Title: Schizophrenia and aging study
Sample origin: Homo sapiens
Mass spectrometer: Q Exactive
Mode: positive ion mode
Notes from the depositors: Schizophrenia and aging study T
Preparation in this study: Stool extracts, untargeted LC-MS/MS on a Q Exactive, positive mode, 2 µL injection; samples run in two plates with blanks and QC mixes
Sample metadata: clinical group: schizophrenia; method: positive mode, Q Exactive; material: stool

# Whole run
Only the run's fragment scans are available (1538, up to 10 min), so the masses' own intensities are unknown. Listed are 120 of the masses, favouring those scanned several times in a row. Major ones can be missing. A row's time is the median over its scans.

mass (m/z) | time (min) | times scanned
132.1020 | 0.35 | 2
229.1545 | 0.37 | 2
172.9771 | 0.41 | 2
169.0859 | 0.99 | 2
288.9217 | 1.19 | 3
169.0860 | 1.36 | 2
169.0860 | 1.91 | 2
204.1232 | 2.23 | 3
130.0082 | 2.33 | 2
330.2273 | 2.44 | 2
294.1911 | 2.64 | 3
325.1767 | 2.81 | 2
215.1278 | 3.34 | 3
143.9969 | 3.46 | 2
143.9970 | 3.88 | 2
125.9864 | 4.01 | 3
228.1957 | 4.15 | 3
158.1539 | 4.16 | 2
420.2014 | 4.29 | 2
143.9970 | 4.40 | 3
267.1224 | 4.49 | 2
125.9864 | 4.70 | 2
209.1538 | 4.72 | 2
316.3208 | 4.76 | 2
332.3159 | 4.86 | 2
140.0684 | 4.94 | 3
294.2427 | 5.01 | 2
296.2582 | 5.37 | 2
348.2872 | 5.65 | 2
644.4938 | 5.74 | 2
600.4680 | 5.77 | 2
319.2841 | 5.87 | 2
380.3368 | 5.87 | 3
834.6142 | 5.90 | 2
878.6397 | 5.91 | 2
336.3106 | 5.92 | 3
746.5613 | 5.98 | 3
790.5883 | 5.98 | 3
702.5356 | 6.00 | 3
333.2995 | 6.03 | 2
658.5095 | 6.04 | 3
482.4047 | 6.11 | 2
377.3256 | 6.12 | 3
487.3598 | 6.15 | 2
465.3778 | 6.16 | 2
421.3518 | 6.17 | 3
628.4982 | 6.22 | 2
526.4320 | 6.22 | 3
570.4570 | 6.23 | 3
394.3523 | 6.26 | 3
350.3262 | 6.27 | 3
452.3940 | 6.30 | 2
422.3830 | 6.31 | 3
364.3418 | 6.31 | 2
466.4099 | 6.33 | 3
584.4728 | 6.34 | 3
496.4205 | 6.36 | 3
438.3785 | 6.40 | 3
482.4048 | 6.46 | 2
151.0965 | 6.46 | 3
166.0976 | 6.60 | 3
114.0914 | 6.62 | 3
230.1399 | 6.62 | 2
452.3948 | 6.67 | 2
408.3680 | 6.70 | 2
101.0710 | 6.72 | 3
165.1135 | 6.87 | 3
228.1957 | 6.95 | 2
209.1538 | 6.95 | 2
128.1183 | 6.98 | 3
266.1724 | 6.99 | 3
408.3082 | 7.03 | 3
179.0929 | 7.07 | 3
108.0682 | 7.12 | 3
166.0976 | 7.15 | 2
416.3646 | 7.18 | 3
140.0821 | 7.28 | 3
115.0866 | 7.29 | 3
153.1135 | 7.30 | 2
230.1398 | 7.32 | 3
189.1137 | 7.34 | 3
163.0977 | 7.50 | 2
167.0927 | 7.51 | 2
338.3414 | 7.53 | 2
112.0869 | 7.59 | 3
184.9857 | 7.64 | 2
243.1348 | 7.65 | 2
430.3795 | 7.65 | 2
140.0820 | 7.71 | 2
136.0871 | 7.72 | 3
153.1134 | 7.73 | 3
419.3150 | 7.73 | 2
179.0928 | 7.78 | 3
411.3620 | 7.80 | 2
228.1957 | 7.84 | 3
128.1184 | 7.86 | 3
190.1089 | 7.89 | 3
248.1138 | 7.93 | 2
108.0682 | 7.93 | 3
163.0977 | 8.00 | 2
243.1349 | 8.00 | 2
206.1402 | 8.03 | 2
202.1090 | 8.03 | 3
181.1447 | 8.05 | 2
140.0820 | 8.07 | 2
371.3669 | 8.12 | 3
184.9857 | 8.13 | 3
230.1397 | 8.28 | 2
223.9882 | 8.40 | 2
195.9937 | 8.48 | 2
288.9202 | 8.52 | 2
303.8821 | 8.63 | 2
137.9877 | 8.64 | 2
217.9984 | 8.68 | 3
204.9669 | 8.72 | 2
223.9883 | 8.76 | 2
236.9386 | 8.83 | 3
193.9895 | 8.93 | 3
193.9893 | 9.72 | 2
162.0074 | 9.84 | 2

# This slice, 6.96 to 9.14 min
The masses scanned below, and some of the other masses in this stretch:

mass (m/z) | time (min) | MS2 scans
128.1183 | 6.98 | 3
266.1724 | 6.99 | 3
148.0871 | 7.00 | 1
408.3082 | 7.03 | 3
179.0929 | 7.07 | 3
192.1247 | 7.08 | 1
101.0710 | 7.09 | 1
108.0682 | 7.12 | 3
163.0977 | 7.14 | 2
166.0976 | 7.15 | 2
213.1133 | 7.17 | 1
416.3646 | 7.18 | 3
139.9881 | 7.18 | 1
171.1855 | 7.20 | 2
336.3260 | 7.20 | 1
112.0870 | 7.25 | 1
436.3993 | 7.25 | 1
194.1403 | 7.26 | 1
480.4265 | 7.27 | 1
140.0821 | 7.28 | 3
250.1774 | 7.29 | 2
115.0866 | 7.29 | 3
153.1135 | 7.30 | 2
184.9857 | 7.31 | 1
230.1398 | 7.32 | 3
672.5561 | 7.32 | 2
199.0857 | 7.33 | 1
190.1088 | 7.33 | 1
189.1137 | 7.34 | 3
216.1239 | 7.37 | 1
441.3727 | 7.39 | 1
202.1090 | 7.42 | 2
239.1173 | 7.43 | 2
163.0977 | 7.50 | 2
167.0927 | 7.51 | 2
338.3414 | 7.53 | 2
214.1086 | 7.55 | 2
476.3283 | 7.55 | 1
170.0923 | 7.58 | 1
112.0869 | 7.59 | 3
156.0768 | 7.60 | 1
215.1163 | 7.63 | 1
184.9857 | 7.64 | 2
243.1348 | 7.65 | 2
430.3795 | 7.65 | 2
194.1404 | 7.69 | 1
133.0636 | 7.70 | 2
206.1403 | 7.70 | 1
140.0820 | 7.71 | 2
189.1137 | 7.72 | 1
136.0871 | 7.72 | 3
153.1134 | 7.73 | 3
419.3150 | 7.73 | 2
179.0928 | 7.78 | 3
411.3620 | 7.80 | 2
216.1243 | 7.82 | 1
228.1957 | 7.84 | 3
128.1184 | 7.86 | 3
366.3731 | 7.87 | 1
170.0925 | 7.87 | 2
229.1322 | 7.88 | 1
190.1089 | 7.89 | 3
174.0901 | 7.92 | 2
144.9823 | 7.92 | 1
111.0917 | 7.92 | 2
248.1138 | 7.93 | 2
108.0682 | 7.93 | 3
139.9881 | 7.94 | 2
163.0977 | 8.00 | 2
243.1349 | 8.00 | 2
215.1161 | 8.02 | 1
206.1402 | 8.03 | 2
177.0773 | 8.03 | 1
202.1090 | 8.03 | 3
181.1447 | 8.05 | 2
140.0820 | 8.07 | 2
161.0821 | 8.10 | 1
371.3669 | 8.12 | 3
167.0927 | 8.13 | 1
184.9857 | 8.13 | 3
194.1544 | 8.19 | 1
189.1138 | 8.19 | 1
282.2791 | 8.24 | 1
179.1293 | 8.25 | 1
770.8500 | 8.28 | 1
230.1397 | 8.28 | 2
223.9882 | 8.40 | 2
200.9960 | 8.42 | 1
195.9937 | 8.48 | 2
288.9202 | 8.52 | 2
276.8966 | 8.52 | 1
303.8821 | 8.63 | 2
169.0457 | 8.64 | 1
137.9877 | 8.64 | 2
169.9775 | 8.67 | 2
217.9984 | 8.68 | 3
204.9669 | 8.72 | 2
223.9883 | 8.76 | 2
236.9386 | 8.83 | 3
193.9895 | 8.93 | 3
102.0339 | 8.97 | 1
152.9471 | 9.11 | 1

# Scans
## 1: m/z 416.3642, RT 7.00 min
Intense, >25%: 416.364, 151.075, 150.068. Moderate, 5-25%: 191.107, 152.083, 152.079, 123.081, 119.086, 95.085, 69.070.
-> Low-mass fragments fit 123.081 C8H11O+, 119.086 C9H11+, 95.085 C7H11+, 69.070 C5H9+.

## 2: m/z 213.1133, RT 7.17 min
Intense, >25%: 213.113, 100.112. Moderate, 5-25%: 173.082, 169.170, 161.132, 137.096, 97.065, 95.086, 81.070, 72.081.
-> Precursor loses C5H8O4 to 81.070. Low-mass fragments fit 173.082 C9H9N4+, 137.096 C9H13O+, 97.065 C6H9O+, 95.086 C7H11+, 81.070 C6H9+, 72.081 C4H10N+.

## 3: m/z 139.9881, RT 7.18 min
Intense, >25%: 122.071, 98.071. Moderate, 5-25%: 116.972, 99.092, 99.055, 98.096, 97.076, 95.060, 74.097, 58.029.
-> Not annotated.

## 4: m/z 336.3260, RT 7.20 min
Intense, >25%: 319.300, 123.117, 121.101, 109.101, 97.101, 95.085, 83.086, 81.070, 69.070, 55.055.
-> Tentatively the lipid FA 22:2 amide (C22H41NO, [M+H]+).
Peak formulas, by exact mass:
  55.055 = C4H7+
  69.070 = C5H9+
  81.070 = C6H9+
  83.086 = C6H11+
  95.085 = C7H11+
  97.101 = C7H13+
  109.101 = C8H13+
  121.101 = C9H13+
  123.117 = C9H15+
  319.300 = C22H39O+ (NH3 lost)

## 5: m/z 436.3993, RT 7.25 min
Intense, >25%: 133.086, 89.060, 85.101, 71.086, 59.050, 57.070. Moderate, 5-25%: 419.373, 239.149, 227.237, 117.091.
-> [M+NH4]+ of C24H50O5; a weak lead is CCCCCCCCCCCCOCC(C)OCC(C)OCC(C)OCC(C)O or something close to it. Likely class: Organooxygen compounds.
Peak formulas, by exact mass:
  57.070 = C4H9+
  59.050 = C3H7O+
  71.086 = C5H11+
  85.101 = C6H13+
  117.091 = C6H13O2+
  227.237 = C15H31O+
  419.373 = C24H51O5+ (NH3 lost)

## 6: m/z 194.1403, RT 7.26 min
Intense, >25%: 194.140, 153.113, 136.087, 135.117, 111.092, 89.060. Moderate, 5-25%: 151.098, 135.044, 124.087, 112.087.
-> The ion is C9H16N5+. This scan alone may not settle the call.
Peak formulas, by exact mass:
  111.092 = C6H11N2+ (C3H5N3 lost)
  112.087 = C5H10N3+ (C4H6N2 lost)
  124.087 = C6H10N3+ (C3H6N2 lost)
  136.087 = C7H10N3+ (C2H6N2 lost)
  151.098 = C7H11N4+ (C2H5N lost)
  153.113 = C7H13N4+ (C2H3N lost)
  194.140 = C9H16N5+ precursor

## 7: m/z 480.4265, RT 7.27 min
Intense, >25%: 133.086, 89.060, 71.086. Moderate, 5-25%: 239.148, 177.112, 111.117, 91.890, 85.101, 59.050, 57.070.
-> Ion C26H58NO6+, likely [M+NH4]+ of C26H54O6; structure open. Likely class: Organooxygen compounds.
Candidates for C26H54O6 [M+NH4]+, with the chance of each:
  2-[2-[2-[2-(2-hexadecoxyethoxy)ethoxy]ethoxy]ethoxy]ethanol, CCCCCCCCCCCCCCCCOCCOCCOCCOCCOCCO 0.46
  none of these 0.54
Peak formulas, by exact mass:
  57.070 = C4H9+
  59.050 = C3H7O+
  71.086 = C5H11+
  85.101 = C6H13+
  111.117 = C8H15+
  239.148 = C10H23O6+

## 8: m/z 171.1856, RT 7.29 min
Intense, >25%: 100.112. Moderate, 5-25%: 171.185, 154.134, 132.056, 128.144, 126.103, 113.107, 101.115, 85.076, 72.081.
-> Ion C10H23N2+, likely [M+H]+ of C10H22N2; structure open.
Peak formulas, by exact mass:
  72.081 = C4H10N+ (C6H13N lost)
  85.076 = C4H9N2+ (C6H14 lost)
  100.112 = C6H14N+ (C4H9N lost)
  113.107 = C6H13N2+ (C4H10 lost)
  128.144 = C8H18N+ (C2H5N lost)
  171.185 = C10H23N2+ precursor

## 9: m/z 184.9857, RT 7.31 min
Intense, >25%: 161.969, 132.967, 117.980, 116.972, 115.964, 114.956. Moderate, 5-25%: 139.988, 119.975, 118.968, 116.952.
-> Reads as inorganic or metal-containing ion. This scan alone may not settle the call.

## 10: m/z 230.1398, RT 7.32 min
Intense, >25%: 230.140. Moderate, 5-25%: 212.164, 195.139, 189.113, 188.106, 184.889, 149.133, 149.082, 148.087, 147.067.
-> Best ion formula, uncertain: C12H16N5+. This scan alone may not settle the call.

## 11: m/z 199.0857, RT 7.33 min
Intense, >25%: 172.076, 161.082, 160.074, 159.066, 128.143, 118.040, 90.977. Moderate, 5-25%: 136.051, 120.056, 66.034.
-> Precursor loses HCN to 172.076. Low-mass fragments fit 159.066 C8H7N4+, 66.034 C4H4N+.

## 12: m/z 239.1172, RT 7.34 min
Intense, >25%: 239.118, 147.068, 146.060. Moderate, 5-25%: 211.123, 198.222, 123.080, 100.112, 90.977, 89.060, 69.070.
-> Best ion formula, uncertain: C15H15N2O+. This scan alone may not settle the call.
Candidates for C15H14N2O [M+H]+, with the chance of each:
  Semaxanib, Cc1cc(C)c(C=C2C(O)=Nc3ccccc32)[nH]1 0.10
  none of these 0.90
Peak formulas, by exact mass:
  69.070 = C5H9+
  123.080 = C8H11O+
  146.060 = C9H8NO+ (C6H7N lost)
  147.068 = C9H9NO+•
  211.123 = C14H15N2+ (CO lost)
  239.118 = C15H15N2O+ precursor

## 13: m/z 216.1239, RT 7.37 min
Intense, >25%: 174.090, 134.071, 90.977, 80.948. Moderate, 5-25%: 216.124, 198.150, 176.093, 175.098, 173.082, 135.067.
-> Best ion formula, uncertain: C11H14N5+. This spectrum alone may not be enough to confirm it.

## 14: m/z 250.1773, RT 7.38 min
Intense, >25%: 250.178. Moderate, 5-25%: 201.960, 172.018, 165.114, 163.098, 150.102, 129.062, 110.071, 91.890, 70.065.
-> The ion is C13H25NNaO2+. This ion alone may not settle the call.

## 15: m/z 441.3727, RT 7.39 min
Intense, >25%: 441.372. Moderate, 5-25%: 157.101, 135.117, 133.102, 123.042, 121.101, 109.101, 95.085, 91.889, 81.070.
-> Best ion formula, uncertain: C30H49O2+.
Candidates for C30H48O2 [M+H]+, with the chance of each:
  11-oxo-beta-amyrin, CC1(C)CCC2(C)CCC3(C)C(=CC(=O)C4C5(C)CCC(O)C(C)(C)C5CCC43C)C2C1 0.12
  4,4-dimethyl-14a-formyl-5a-cholesta-8,24-dien-3b-ol, CC(C)=CCCC(C)C1CCC2(C=O)C3=C(CCC12C)C1(C)CCC(O)C(C)(C)C1CC3 0.04
  3beta-hydroxy-lanosta-8,24-dien-21-al, CC(C)=CCCC(C=O)C1CCC2(C)C3=C(CCC12C)C1(C)CCC(O)C(C)(C)C1CC3 0.03
  none of these 0.81
Peak formulas, by exact mass:
  81.070 = C6H9+
  95.085 = C7H11+
  109.101 = C8H13+
  121.101 = C9H13+
  133.102 = C10H13+
  135.117 = C10H15+
  157.101 = C12H13+
  441.372 = C30H49O2+ precursor

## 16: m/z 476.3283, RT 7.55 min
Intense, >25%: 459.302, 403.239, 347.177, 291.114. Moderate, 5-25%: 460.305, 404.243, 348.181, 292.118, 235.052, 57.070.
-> Tentatively bis(2,4-ditert-butylphenyl) hydrogen phosphite, CC(C)(C)c1ccc(OP(O)Oc2ccc(C(C)(C)C)cc2C(C)(C)C)c(C(C)(C)C)c1 (C28H43O3P, [M+NH4]+). Likely class: Benzene and substituted derivatives.
Candidates for C28H43O3P [M+NH4]+, with the chance of each:
  bis(2,4-ditert-butylphenyl) hydrogen phosphite, CC(C)(C)c1ccc(OP(O)Oc2ccc(C(C)(C)C)cc2C(C)(C)C)c(C(C)(C)C)c1 0.58
  none of these 0.42
Peak formulas, by exact mass:
  57.070 = C4H9+
  235.052 = C12H12O3P+
  291.114 = C16H20O3P+
  347.177 = C20H28O3P+
  403.239 = C24H36O3P+ (C4H11N lost)
  459.302 = C28H44O3P+ (NH3 lost)

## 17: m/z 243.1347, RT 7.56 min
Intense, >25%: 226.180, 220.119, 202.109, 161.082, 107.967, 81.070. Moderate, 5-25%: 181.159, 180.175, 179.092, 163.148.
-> Best ion formula, uncertain: C12H15N6+. This ion alone may not settle the call.

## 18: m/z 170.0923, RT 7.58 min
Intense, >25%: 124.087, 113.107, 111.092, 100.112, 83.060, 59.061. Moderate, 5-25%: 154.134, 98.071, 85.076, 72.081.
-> Ion C7H12N3O2+, likely [M+H]+ of C7H11N3O2; structure open.
Candidates, with the chance of each:
  1-Methyl-L-histidine, Cn1cnc(CC(N)C(=O)O)c1 as [M+H]+ 0.06
  3-methylhistidine, C[n+]1c[nH]cc1CC(N)C(=O)O as [M+H]+ 0.06
  2-(1H-imidazol-5-ylmethylamino)propanoic acid, CC(NCc1cnc[nH]1)C(=O)O as [M+H]+ 0.04
  none of these 0.84
Peak formulas, by exact mass:
  59.061 = C2H7N2+
  72.081 = C4H10N+ (C3H2N2O2 lost)
  83.060 = C4H7N2+ (C3H5NO2 lost)
  85.076 = C4H9N2+ (C3H3NO2 lost)
  98.071 = C4H8N3+ (C3H4O2 lost)
  111.092 = C6H11N2+ (CHNO2 lost)
  124.087 = C6H10N3+ (CH2O2 lost)

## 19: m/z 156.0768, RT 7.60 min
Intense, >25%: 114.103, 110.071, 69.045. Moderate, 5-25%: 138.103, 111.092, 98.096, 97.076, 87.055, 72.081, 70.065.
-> Tentatively histidine, NC(Cc1c[nH]cn1)C(=O)O (C6H9N3O2, [M+H]+).
Candidates for C6H9N3O2 [M+H]+, with the chance of each:
  histidine, NC(Cc1c[nH]cn1)C(=O)O 0.63
  none of these 0.37
Peak formulas, by exact mass:
  69.045 = C3H5N2+ (C3H5NO2 lost)
  70.065 = C4H8N+ (C2H2N2O2 lost)
  72.081 = C4H10N+ (C2N2O2 lost)
  87.055 = C3H7N2O+ (C3H3NO lost)
  97.076 = C5H9N2+ (CHNO2 lost)
  110.071 = C5H8N3+ (CH2O2 lost)

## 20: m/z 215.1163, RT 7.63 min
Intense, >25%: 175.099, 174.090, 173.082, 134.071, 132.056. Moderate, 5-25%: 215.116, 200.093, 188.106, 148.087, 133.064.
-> Precursor loses HCN to 188.106. Low-mass fragments fit 173.082 C9H9N4+, 148.087 C8H10N3+.

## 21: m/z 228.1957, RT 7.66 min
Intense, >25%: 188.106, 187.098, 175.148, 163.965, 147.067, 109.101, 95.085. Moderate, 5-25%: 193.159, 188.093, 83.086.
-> Best ion formula, uncertain: C13H26NO2+. Some main peaks are unassigned, so the spectrum may be mixed.

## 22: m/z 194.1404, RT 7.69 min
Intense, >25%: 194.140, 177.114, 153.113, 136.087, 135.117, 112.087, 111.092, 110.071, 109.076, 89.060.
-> Best ion formula, uncertain: C9H16N5+. This scan alone may not settle the call.
Peak formulas, by exact mass:
  109.076 = C6H9N2+ (C3H7N3 lost)
  110.071 = C5H8N3+ (C4H8N2 lost)
  111.092 = C6H11N2+ (C3H5N3 lost)
  112.087 = C5H10N3+ (C4H6N2 lost)
  136.087 = C7H10N3+ (C2H6N2 lost)
  153.113 = C7H13N4+ (C2H3N lost)
  194.140 = C9H16N5+ precursor

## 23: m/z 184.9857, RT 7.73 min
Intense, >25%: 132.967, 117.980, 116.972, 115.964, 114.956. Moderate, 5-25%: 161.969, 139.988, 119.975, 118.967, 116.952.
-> Reads as inorganic or metal-containing ion.

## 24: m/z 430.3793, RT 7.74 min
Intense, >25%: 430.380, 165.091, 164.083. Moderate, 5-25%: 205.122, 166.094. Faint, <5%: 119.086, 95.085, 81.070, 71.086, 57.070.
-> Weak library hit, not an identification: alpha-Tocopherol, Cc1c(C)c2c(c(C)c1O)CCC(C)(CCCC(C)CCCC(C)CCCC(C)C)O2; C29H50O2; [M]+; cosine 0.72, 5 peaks.

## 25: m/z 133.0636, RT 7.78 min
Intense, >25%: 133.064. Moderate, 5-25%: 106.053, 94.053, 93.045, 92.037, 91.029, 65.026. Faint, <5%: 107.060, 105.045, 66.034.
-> Precursor loses HCN to 106.053. Low-mass fragments fit 105.045 C6H5N2+, 93.045 C5H5N2+, 91.029 C5H3N2+, 66.034 C4H4N+.

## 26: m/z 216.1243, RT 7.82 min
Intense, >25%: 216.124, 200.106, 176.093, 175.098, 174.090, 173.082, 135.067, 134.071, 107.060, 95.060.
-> The ion is C11H14N5+. This scan alone may not settle the call.
Peak formulas, by exact mass:
  95.060 = C5H7N2+
  107.060 = C6H7N2+
  134.071 = C7H8N3+ (C4H6N2 lost)
  135.067 = C6H7N4+ (C5H7N lost)
  173.082 = C9H9N4+ (C2H5N lost)
  174.090 = C9H10N4+•
  175.098 = C9H11N4+ (C2H3N lost)
  176.093 = C8H10N5+ (C3H4 lost)
  200.106 = C11H12N4+•
  216.124 = C11H14N5+ precursor

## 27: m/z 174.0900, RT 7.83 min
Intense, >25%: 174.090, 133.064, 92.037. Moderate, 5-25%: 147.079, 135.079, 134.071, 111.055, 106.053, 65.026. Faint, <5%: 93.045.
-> Precursor loses HCN to 147.079. Low-mass fragments fit 134.071 C7H8N3+.

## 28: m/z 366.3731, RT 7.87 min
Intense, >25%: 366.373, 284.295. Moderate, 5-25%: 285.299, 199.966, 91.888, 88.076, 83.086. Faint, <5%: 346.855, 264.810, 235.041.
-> Ion C24H48NO+, likely [M+H]+ of C24H47NO; structure open. This scan alone may not settle the call.
Candidates for C24H47NO [M+H]+, with the chance of each:
  N-cyclohexyloctadecanamide, CCCCCCCCCCCCCCCCCC(=O)NC1CCCCC1 0.43
  none of these 0.57
Peak formulas, by exact mass:
  83.086 = C6H11+
  88.076 = C4H10NO+
  284.295 = C18H38NO+ (C6H10 lost)
  366.373 = C24H48NO+ precursor

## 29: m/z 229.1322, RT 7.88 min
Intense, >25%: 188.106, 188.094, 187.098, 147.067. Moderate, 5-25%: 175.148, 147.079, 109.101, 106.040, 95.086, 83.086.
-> Low-mass fragments fit 109.101 C8H13+, 95.086 C7H11+, 83.086 C6H11+.

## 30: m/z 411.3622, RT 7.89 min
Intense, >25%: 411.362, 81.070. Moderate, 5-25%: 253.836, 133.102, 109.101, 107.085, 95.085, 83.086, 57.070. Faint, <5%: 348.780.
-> Ion C29H47O+, likely [M+H]+ of C29H46O; structure open.
Candidates for C29H46O [M+H]+, with the chance of each:
  Stigmasta-3,5-dien-7-one, CCC(CCC(C)C1CCC2C3C(=O)C=C4C=CCCC4(C)C3CCC12C)C(C)C 0.26
  CCC(C=CC(C)C1CCC2C3CC(=O)C4=CCCCC4(C)C3CCC12C)C(C)C 0.11
  CCC(C=CC(C)C1CCC2C3CC(=O)C45CC4CCC5(C)C3CCC12C)C(C)C 0.10
  CC(C)C(CC=O)CCC(C)C1CCC2C3=CCC4CCCCC4(C)C3=CCC21C 0.08
  CCC(CCC(C)C1CCC2C3CC(=O)C4=CC=CCC4(C)C3CCC12C)C(C)C 0.04
  none of these 0.41
Peak formulas, by exact mass:
  57.070 = C4H9+
  81.070 = C6H9+
  83.086 = C6H11+
  95.085 = C7H11+
  107.085 = C8H11+
  109.101 = C8H13+
  133.102 = C10H13+
  411.362 = C29H47O+ precursor

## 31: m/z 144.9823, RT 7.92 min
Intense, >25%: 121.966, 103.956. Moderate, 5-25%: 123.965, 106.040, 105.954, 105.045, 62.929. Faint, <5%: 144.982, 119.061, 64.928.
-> Reads as inorganic or metal-containing ion.

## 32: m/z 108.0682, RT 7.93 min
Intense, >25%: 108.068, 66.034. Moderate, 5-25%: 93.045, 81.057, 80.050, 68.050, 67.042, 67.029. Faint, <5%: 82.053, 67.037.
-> Precursor loses HCN to 81.057. Low-mass fragments fit 93.045 C5H5N2+, 80.050 C5H6N+, 68.050 C4H6N+, 67.029 C3H3N2+, 66.034 C4H4N+.

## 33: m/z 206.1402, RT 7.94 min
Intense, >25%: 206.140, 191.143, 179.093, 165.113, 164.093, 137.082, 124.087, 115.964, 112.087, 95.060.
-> Best ion formula, uncertain: C10H16N5+.
Peak formulas, by exact mass:
  95.060 = C5H7N2+
  112.087 = C5H10N3+ (C5H6N2 lost)
  124.087 = C6H10N3+ (C4H6N2 lost)
  137.082 = C6H9N4+ (C4H7N lost)
  164.093 = C7H10N5+ (C3H6 lost)
  165.113 = C8H13N4+ (C2H3N lost)
  206.140 = C10H16N5+ precursor

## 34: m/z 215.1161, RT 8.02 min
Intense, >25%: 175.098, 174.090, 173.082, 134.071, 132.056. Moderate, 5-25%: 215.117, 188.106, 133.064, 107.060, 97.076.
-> Precursor loses HCN to 188.106. Low-mass fragments fit 173.082 C9H9N4+, 107.060 C6H7N2+, 97.076 C5H9N2+.

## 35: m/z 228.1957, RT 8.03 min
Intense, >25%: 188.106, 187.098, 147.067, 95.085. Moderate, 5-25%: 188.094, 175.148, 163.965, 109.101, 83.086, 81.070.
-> Best ion formula, uncertain: C13H26NO2+. Some main peaks are unassigned, so the spectrum may be mixed.

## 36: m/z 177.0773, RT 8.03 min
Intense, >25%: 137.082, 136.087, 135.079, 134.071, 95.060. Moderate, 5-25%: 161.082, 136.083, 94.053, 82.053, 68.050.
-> Best ion formula, uncertain: C8H9N4O+.
Peak formulas, by exact mass:
  68.050 = C4H6N+
  94.053 = C5H6N2+•
  95.060 = C5H7N2+ (C3H2N2O lost)
  134.071 = C7H8N3+ (HNCO lost)
  135.079 = C7H9N3+•

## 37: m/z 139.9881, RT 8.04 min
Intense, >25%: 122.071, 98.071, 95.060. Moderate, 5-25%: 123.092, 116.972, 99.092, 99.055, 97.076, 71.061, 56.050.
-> Unassigned.

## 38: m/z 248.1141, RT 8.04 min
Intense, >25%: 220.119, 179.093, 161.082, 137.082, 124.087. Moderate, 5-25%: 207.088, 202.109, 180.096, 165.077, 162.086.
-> Best ion formula, uncertain: C11H14N5O2+.
Peak formulas, by exact mass:
  124.087 = C6H10N3+
  137.082 = C6H9N4+
  161.082 = C8H9N4+ (C3H5NO2 lost)
  165.077 = C7H9N4O+ (C4H5NO lost)
  179.093 = C8H11N4O+ (C3H3NO lost)
  202.109 = C10H12N5+ (CH2O2 lost)
  207.088 = C9H11N4O2+ (C2H3N lost)
  220.119 = C10H14N5O+ (CO lost)

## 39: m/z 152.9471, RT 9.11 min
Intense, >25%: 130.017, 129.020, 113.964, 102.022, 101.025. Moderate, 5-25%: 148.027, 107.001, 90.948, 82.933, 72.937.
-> No annotation.

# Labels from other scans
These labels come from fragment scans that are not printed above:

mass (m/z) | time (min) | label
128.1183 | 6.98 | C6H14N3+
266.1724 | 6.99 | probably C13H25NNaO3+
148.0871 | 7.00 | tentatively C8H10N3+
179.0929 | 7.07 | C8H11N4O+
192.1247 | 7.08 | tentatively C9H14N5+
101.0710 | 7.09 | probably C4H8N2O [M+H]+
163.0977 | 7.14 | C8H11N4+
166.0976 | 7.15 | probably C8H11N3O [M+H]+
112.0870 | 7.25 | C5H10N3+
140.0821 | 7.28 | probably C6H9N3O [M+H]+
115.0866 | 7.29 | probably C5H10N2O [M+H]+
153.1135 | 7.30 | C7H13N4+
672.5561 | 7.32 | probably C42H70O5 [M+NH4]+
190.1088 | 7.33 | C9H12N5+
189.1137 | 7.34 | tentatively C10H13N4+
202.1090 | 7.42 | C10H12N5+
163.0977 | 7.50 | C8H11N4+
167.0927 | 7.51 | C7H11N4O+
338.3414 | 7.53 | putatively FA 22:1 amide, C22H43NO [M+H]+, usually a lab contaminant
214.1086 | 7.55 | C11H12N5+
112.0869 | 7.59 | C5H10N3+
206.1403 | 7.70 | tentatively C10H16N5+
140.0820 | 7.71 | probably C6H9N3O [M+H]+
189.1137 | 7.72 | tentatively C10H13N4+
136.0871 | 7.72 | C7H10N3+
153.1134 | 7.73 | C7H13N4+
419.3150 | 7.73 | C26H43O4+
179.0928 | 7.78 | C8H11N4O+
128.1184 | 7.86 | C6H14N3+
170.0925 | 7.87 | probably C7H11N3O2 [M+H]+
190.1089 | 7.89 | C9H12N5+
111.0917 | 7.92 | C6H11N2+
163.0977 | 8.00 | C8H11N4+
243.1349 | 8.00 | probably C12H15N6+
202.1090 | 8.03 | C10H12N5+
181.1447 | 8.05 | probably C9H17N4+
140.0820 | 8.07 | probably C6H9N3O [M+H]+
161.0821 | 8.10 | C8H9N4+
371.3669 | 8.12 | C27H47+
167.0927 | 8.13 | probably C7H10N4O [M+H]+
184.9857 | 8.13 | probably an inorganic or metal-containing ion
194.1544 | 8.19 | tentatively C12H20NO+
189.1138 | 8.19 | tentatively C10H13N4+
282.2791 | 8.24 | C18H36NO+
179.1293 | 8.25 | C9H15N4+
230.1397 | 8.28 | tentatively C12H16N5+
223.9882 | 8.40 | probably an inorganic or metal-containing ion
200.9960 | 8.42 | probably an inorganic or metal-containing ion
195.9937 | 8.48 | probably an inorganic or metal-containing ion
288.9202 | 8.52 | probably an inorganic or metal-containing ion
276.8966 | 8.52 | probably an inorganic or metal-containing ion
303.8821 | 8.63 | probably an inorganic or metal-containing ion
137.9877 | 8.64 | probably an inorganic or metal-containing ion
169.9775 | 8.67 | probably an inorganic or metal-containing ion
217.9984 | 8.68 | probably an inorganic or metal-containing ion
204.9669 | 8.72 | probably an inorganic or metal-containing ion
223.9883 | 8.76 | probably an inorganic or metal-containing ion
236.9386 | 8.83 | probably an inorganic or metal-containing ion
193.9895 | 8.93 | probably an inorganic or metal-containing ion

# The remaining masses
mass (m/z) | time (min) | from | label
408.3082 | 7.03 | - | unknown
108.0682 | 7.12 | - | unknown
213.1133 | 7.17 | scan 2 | unknown
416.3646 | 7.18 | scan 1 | unknown
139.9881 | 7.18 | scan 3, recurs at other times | unknown (perhaps background, or a peak's tail)
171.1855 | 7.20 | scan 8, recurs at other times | probably C10H22N2 [M+H]+ (perhaps background, or a peak's tail)
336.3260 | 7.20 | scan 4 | tentatively FA 22:2 amide, C22H41NO [M+H]+, usually a lab contaminant
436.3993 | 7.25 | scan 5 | tentatively CCCCCCCCCCCCOCC(C)OCC(C)OCC(C)OCC(C)O or an isomer, C24H50O5 [M+NH4]+, usually a lab contaminant
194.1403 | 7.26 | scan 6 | probably C9H16N5+
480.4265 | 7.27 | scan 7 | probably C26H54O6 [M+NH4]+
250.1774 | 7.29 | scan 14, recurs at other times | probably C13H25NNaO2+ (perhaps background, or a peak's tail)
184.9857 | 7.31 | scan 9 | probably an inorganic or metal-containing ion
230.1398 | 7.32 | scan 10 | tentatively C12H16N5+
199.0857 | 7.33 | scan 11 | unknown
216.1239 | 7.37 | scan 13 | tentatively C11H14N5+
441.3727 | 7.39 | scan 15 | tentatively C30H49O2+
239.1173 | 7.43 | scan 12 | tentatively C15H15N2O+
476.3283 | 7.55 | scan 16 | tentatively bis(2,4-ditert-butylphenyl) hydrogen phosphite, C28H43O3P [M+NH4]+, usually a lab contaminant
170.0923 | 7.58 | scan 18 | probably C7H11N3O2 [M+H]+
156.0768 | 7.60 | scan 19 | tentatively histidine, C6H9N3O2 [M+H]+
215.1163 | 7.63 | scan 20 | unknown
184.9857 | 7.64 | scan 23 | probably an inorganic or metal-containing ion
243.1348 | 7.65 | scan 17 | tentatively C12H15N6+
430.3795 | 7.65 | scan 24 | unknown
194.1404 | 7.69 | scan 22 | tentatively C9H16N5+
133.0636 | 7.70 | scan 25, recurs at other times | unknown (perhaps background, or a peak's tail)
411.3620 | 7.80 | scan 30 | probably C29H46O [M+H]+
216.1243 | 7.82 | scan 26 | probably C11H14N5+
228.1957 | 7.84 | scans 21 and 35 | tentatively C13H26NO2+ (the spectrum may be mixed)
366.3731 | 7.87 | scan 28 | probably C24H47NO [M+H]+
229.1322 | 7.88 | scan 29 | unknown
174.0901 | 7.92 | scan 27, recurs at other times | unknown (perhaps background, or a peak's tail)
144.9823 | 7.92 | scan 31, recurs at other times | probably an inorganic or metal-containing ion (perhaps background, or a peak's tail)
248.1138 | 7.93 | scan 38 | tentatively C11H14N5O2+
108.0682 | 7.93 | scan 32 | unknown
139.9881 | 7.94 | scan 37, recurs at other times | unknown (perhaps background, or a peak's tail)
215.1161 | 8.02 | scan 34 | unknown
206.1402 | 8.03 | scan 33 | tentatively C10H16N5+
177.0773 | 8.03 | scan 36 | tentatively C8H9N4O+
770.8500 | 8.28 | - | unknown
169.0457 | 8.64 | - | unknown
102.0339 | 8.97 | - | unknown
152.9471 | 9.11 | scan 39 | unknown